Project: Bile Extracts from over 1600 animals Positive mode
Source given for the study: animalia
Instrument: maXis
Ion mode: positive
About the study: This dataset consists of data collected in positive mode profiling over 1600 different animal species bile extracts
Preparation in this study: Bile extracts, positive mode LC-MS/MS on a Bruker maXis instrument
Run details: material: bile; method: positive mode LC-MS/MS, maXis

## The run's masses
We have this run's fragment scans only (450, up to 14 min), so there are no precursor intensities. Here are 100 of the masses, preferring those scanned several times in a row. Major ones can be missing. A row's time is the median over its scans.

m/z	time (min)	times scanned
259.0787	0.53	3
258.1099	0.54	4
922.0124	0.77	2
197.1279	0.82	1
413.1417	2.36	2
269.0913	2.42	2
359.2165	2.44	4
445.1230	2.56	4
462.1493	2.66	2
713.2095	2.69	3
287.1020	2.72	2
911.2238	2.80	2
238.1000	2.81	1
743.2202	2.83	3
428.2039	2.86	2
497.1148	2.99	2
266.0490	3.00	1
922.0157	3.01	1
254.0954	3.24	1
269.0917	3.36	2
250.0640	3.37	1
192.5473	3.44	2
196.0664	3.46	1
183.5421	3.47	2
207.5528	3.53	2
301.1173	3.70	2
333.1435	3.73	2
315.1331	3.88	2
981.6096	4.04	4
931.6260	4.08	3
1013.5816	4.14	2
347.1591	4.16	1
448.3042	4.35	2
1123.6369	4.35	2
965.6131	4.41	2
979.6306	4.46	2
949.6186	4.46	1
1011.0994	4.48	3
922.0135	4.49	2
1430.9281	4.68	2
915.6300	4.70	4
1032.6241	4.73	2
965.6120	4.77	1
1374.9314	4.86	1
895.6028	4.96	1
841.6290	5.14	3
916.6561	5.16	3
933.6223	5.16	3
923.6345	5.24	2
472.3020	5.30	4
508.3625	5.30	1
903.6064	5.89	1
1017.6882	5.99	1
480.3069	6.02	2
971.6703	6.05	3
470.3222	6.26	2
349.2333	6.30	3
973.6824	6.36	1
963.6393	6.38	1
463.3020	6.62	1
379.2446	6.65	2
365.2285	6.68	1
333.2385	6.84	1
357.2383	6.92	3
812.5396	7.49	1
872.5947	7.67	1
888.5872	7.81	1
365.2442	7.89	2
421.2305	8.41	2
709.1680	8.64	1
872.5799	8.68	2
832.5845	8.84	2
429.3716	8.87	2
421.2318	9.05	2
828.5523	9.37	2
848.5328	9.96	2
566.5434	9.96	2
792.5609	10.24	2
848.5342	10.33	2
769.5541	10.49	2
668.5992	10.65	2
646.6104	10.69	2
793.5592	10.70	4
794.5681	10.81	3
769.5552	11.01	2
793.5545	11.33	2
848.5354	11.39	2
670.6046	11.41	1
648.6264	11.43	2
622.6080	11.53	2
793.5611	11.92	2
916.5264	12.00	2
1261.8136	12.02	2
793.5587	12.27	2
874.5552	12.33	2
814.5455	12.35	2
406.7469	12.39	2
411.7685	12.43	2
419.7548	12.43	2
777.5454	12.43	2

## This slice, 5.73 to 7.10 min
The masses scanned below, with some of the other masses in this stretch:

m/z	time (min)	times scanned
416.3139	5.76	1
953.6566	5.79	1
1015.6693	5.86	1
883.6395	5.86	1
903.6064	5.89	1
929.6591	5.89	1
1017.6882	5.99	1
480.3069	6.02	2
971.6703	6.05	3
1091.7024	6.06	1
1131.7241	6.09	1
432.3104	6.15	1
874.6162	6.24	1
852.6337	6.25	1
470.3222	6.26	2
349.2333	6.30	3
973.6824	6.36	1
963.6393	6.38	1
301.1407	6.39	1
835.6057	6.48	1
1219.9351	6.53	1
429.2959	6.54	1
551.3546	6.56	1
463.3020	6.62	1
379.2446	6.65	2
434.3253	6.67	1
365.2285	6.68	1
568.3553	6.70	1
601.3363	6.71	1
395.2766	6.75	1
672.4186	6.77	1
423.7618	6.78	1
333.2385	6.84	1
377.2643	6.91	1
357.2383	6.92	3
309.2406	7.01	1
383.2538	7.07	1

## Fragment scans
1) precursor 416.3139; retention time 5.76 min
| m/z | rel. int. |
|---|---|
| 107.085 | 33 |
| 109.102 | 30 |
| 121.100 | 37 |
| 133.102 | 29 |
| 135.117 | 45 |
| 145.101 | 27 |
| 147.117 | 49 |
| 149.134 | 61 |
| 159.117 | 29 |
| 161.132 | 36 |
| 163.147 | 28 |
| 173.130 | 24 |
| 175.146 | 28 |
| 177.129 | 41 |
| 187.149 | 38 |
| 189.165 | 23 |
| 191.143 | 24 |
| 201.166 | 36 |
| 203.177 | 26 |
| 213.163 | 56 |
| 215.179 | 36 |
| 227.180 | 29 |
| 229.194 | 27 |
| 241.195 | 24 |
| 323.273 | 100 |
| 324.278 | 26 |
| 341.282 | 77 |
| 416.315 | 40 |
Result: [M+H-H2O]+ of C26H43NO4; probably Glycolithocholic acid, CC(CCC(=O)NCC(=O)O)C1CCC2C3CCC4CC(O)CCC4(C)C3CCC12C or a near isomer. Estimated probability 0.81. Class: Steroids and steroid derivatives.
Ranked candidates for C26H43NO4 [M+H-H2O]+: Glycolithocholic acid, CC(CCC(=O)NCC(=O)O)C1CCC2C3CCC4CC(O)CCC4(C)C3CCC12C, p=18% | other, p=82%
Peak formulas, by exact mass: 416.315 = C26H42NO3+ (precursor) | 341.282 = C24H37O+ | 323.273 = C24H35+ | 241.195 = C18H25+ | 229.194 = C17H25+ | 227.180 = C17H23+ | 215.179 = C16H23+ | 213.163 = C16H21+ | 203.177 = C15H23+ | 191.143 = C13H19O+ | 189.165 = C14H21+ | 187.149 = C14H19+ | 177.129 = C12H17O+ | 175.146 = C13H19+ | 163.147 = C12H19+ | 161.132 = C12H17+ | 159.117 = C12H15+ | 149.134 = C11H17+ | 147.117 = C11H15+ | 145.101 = C11H13+ | 135.117 = C10H15+ | 133.102 = C10H13+ | 121.100 = C9H13+ | 109.102 = C8H13+ | 107.085 = C8H11+

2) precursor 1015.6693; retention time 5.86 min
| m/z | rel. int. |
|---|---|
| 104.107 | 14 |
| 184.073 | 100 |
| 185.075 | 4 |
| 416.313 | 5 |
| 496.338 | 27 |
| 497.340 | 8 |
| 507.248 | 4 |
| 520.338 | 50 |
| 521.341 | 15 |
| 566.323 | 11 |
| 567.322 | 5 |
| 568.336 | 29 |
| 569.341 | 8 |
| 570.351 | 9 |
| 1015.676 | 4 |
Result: A weak lead: LPC 17:1, C25H50NO7P, [2M+H]+. This ion alone may not settle the call. Estimated probability 0.54.
Peak formulas, by exact mass: 1015.676 = C50H101N2O14P2+ (precursor) | 566.323 = C23H54NO10P2+ | 416.313 = C26H42NO3+ | 104.107 = C5H14NO+

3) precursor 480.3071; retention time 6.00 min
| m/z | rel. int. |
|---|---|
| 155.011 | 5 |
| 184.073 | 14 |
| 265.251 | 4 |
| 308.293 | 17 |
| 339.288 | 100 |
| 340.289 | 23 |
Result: The ion is C23H47NO7P+. Estimated probability 1.00. Class: Glycerophospholipids.
Peak formulas, by exact mass: 339.288 = C21H39O3+ | 308.293 = C20H38NO+ | 265.251 = C18H33O+

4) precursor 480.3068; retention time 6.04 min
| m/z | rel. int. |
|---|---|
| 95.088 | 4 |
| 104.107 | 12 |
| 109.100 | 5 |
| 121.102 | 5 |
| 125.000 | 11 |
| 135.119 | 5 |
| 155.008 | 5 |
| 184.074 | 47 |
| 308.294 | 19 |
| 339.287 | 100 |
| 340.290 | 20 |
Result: The ion is C23H47NO7P+. Estimated probability 1.00. Class: Glycerophospholipids.
Peak formulas, by exact mass: 339.287 = C21H39O3+ | 308.294 = C20H38NO+ | 125.000 = C2H6O4P+ | 121.102 = C9H13+ | 109.100 = C8H13+ | 104.107 = C5H14NO+

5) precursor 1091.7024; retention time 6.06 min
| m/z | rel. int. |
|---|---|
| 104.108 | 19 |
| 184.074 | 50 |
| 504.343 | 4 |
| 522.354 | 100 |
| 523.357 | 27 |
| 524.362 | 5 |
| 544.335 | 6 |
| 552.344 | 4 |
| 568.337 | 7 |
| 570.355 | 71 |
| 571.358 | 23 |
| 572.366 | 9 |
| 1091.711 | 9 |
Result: The ion is C56H105N2O14P2+. This ion alone may not settle the call. Much of the strong signal is not assigned to this ion.

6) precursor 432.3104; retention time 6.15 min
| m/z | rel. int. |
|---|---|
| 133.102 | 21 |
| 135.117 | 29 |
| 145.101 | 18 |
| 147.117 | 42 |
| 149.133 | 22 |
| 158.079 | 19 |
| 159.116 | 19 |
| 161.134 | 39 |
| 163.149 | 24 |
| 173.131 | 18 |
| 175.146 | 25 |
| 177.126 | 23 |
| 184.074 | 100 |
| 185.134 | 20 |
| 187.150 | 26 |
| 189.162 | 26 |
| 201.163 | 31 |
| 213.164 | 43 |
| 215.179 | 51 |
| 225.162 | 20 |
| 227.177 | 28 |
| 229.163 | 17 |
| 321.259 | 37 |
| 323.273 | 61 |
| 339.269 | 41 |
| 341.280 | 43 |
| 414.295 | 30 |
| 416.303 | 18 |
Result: Formula only (level 4): ion C26H42NO4+; adduct uncertain.
Peak formulas, by exact mass: 339.269 = C24H35O+ | 323.273 = C24H35+ | 321.259 = C24H33+ | 227.177 = C17H23+ | 225.162 = C17H21+ | 215.179 = C16H23+ | 213.164 = C16H21+ | 201.163 = C15H21+ | 189.162 = C14H21+ | 187.150 = C14H19+ | 185.134 = C14H17+ | 177.126 = C12H17O+ | 173.131 = C13H17+ | 163.149 = C12H19+ | 161.134 = C12H17+ | 159.116 = C12H15+ | 149.133 = C11H17+ | 147.117 = C11H15+ | 145.101 = C11H13+ | 135.117 = C10H15+ | 133.102 = C10H13+

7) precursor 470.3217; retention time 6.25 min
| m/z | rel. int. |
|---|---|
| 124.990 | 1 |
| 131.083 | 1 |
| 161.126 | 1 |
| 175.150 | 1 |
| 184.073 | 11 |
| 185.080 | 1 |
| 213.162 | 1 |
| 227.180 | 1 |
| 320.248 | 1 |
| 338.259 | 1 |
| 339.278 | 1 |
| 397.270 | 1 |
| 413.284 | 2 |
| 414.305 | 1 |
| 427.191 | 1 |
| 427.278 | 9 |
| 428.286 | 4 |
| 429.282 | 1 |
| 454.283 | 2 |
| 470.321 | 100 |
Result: Ion formula probably C22H49NO7P+. This ion alone may not settle the call. Estimated probability 0.63.
Peak formulas, by exact mass: 470.321 = C22H49NO7P+ (precursor) | 427.278 = C20H44O7P+ | 397.270 = C19H42O6P+ | 227.180 = C17H23+ | 213.162 = C16H21+ | 185.080 = C9H13O4+ | 175.150 = C13H19+

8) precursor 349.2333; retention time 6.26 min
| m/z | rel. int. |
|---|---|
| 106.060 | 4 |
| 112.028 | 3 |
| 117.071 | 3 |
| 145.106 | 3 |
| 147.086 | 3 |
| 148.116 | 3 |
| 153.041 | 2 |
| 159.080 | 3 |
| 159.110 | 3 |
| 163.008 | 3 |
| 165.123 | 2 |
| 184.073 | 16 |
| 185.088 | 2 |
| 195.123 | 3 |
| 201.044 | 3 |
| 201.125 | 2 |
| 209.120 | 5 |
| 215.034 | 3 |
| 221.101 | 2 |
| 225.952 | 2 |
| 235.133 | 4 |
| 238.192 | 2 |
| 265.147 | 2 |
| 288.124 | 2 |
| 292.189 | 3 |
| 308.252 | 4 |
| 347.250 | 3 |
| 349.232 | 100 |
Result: No formula scored well. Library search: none.

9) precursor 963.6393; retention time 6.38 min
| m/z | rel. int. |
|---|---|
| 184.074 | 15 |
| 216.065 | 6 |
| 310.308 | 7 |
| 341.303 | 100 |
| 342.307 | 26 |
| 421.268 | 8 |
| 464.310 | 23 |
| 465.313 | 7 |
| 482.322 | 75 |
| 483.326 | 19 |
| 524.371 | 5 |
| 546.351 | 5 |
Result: The ion is C46H97N2O14P2+. Estimated probability 0.95. Class: Glycerophospholipids.
Peak formulas, by exact mass: 341.303 = C21H41O3+ | 310.308 = C20H40NO+

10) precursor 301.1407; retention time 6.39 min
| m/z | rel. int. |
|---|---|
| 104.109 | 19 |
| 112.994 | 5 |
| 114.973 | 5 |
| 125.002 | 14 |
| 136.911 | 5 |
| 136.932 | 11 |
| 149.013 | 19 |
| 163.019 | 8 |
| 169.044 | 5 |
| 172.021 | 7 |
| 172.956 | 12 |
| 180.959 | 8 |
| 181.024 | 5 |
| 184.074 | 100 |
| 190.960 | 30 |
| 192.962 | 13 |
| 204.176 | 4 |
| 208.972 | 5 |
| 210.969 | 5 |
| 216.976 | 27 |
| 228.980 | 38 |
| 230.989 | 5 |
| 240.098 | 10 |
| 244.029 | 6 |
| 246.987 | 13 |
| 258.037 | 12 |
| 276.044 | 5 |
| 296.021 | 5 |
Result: Likely calcium adduct ion: CaC10H26N2O4Na+. Estimated probability 0.57.

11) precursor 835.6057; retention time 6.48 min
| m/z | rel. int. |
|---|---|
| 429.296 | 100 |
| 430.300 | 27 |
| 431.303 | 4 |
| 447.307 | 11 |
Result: Ion formula probably C50H84NaO8+. Estimated probability 0.69. Class: Steroids and steroid derivatives.

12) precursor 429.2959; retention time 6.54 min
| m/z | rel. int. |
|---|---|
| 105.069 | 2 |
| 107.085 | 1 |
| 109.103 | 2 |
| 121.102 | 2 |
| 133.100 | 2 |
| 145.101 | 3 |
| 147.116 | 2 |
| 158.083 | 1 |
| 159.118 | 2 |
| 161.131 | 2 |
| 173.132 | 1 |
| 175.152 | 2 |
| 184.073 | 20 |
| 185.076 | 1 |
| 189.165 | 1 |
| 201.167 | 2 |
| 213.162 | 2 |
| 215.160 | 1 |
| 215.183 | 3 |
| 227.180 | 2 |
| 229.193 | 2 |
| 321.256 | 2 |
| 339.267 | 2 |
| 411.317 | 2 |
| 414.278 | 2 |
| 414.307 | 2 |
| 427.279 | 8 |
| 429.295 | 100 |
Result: Small ions: 121.102 C9H13+. No formula scored well. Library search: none.

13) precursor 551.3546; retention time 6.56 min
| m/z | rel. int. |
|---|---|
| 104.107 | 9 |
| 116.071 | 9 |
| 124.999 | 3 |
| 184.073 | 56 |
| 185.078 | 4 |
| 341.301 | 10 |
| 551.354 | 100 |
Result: Small ions: 116.071 C5H10NO2+, 104.107 C5H14NO+. Often a marker: 104.107 (choline); isomers are possible. No formula scored well. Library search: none.

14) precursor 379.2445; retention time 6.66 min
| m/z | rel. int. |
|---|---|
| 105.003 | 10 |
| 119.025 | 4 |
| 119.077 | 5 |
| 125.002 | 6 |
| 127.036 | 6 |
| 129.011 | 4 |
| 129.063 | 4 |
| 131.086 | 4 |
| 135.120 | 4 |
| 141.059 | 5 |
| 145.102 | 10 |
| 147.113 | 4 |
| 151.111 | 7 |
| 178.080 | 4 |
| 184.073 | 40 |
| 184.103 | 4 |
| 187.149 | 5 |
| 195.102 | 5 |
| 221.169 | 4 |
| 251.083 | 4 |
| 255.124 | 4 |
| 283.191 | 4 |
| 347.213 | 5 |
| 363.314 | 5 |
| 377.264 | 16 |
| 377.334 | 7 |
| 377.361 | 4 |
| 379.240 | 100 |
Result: Small ions: 145.102 C11H13+, 131.086 C10H11+. No formula scored well. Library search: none.

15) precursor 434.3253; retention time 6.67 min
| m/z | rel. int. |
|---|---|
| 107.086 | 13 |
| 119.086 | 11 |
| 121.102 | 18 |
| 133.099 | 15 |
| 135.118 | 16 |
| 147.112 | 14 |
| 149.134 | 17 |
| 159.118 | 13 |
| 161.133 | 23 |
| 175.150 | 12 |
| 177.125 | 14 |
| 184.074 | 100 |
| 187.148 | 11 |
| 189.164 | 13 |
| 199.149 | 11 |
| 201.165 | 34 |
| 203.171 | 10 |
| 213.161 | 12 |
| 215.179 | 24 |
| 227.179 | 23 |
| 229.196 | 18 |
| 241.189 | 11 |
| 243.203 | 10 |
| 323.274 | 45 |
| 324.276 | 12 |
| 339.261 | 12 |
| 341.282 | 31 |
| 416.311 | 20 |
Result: Small ions: 121.102 C9H13+, 119.086 C9H11+, 107.086 C8H11+. No formula scored well. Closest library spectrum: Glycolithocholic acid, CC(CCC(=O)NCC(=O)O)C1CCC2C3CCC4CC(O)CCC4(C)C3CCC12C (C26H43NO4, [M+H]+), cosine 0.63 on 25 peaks; too weak to name it. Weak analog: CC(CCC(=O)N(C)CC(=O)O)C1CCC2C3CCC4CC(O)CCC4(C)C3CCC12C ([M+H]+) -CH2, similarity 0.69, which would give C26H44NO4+.

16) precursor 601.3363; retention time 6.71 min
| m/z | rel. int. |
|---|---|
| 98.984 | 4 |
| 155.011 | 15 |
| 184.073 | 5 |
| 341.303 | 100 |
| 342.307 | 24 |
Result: Likely the lipid LPI 18:0 (C27H53O12P, [M+H]+). Estimated probability 0.78.
Peak formulas, by exact mass: 341.303 = C21H41O3+ | 155.011 = C3H8O5P+ | 98.984 = H4O4P+

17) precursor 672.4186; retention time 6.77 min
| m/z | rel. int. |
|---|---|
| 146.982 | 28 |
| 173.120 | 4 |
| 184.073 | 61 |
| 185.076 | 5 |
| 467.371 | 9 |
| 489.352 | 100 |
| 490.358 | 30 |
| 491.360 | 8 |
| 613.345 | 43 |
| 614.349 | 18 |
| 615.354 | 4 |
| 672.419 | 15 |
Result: Lipid PC 25:1;O (C33H64NO9P, [M+Na]+); chains and positions are not fixed. Estimated probability 0.96.
Peak formulas, by exact mass: 672.419 = C33H64NNaO9P+ (precursor) | 613.345 = C30H55NaO9P+ | 146.982 = C2H5NaO4P+

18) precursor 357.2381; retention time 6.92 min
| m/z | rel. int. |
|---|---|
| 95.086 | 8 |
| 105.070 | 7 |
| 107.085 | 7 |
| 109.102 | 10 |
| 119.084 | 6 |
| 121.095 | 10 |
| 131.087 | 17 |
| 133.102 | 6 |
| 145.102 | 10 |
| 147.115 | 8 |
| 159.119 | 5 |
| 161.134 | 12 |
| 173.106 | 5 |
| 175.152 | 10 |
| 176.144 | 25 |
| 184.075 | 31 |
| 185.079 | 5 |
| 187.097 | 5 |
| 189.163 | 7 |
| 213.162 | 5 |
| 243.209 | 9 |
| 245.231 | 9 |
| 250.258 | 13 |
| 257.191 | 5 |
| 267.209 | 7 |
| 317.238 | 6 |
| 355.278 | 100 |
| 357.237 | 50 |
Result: Small ions: 109.102 C8H13+, 107.085 C8H11+, 105.070 C8H9+, 95.086 C7H11+. No formula scored well. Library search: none.

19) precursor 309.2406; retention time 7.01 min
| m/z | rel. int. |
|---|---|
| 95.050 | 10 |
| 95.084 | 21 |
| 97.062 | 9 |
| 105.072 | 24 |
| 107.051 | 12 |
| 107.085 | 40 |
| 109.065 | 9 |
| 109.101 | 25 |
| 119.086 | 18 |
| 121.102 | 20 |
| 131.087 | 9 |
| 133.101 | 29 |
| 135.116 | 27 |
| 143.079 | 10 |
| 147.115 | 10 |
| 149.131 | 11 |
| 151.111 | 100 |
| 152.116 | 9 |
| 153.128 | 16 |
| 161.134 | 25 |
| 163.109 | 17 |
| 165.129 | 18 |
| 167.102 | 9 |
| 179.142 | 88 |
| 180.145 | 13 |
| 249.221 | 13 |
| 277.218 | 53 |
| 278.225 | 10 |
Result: A weak lead: FA 19:3;O, C19H32O3, [M+H]+. A better scan would help confirm this. Estimated probability 0.52.
Peak formulas, by exact mass: 277.218 = C18H29O2+ | 249.221 = C17H29O+ | 179.142 = C12H19O+ | 161.134 = C12H17+ | 153.128 = C10H17O+ | 151.111 = C10H15O+ | 149.131 = C11H17+ | 135.116 = C10H15+ | 133.101 = C10H13+ | 131.087 = C10H11+ | 121.102 = C9H13+ | 119.086 = C9H11+ | 109.101 = C8H13+ | 109.065 = C7H9O+ | 107.085 = C8H11+ | 95.084 = C7H11+ | 95.050 = C6H7O+

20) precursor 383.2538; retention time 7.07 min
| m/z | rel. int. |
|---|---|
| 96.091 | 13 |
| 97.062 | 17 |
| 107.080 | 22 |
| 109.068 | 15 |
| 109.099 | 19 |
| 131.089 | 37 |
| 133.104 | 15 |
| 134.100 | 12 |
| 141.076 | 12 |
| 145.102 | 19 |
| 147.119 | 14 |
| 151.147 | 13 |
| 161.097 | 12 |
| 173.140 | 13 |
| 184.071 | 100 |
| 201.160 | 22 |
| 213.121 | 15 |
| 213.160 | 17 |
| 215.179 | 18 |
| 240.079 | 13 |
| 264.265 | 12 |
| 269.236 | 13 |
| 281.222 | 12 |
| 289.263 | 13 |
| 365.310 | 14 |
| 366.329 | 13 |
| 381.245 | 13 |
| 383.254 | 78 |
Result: Small ions: 141.076 C5H9N4O+, 107.080 C3H11N2O2+. No formula scored well. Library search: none.

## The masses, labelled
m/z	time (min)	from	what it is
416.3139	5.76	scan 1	likely Glycolithocholic acid or an isomer, C26H43NO4 [M+H-H2O]+
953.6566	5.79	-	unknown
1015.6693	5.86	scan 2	tentatively LPC 17:1, C25H50NO7P [2M+H]+
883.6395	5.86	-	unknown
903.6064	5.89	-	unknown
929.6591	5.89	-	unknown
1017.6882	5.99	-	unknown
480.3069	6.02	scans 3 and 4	C23H47NO7P+
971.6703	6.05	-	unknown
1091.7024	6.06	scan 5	probably C56H105N2O14P2+ (the spectrum may be mixed)
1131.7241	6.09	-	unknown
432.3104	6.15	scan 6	C26H42NO4+
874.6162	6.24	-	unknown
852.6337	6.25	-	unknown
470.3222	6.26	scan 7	tentatively C22H49NO7P+
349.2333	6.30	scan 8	unknown
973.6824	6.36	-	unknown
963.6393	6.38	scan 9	C46H97N2O14P2+
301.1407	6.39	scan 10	probably a calcium adduct ion
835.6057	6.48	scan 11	tentatively C50H84NaO8+
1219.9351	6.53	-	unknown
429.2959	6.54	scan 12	unknown
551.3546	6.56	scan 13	unknown
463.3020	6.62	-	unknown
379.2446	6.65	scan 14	unknown
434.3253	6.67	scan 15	unknown
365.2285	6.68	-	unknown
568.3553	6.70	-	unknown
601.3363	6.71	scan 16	likely LPI 18:0, C27H53O12P [M+H]+
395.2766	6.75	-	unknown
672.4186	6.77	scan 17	PC 25:1;O, C33H64NO9P [M+Na]+
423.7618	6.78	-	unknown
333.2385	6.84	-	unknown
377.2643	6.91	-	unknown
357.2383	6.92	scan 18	unknown
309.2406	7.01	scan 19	tentatively FA 19:3;O, C19H32O3 [M+H]+
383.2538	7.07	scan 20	unknown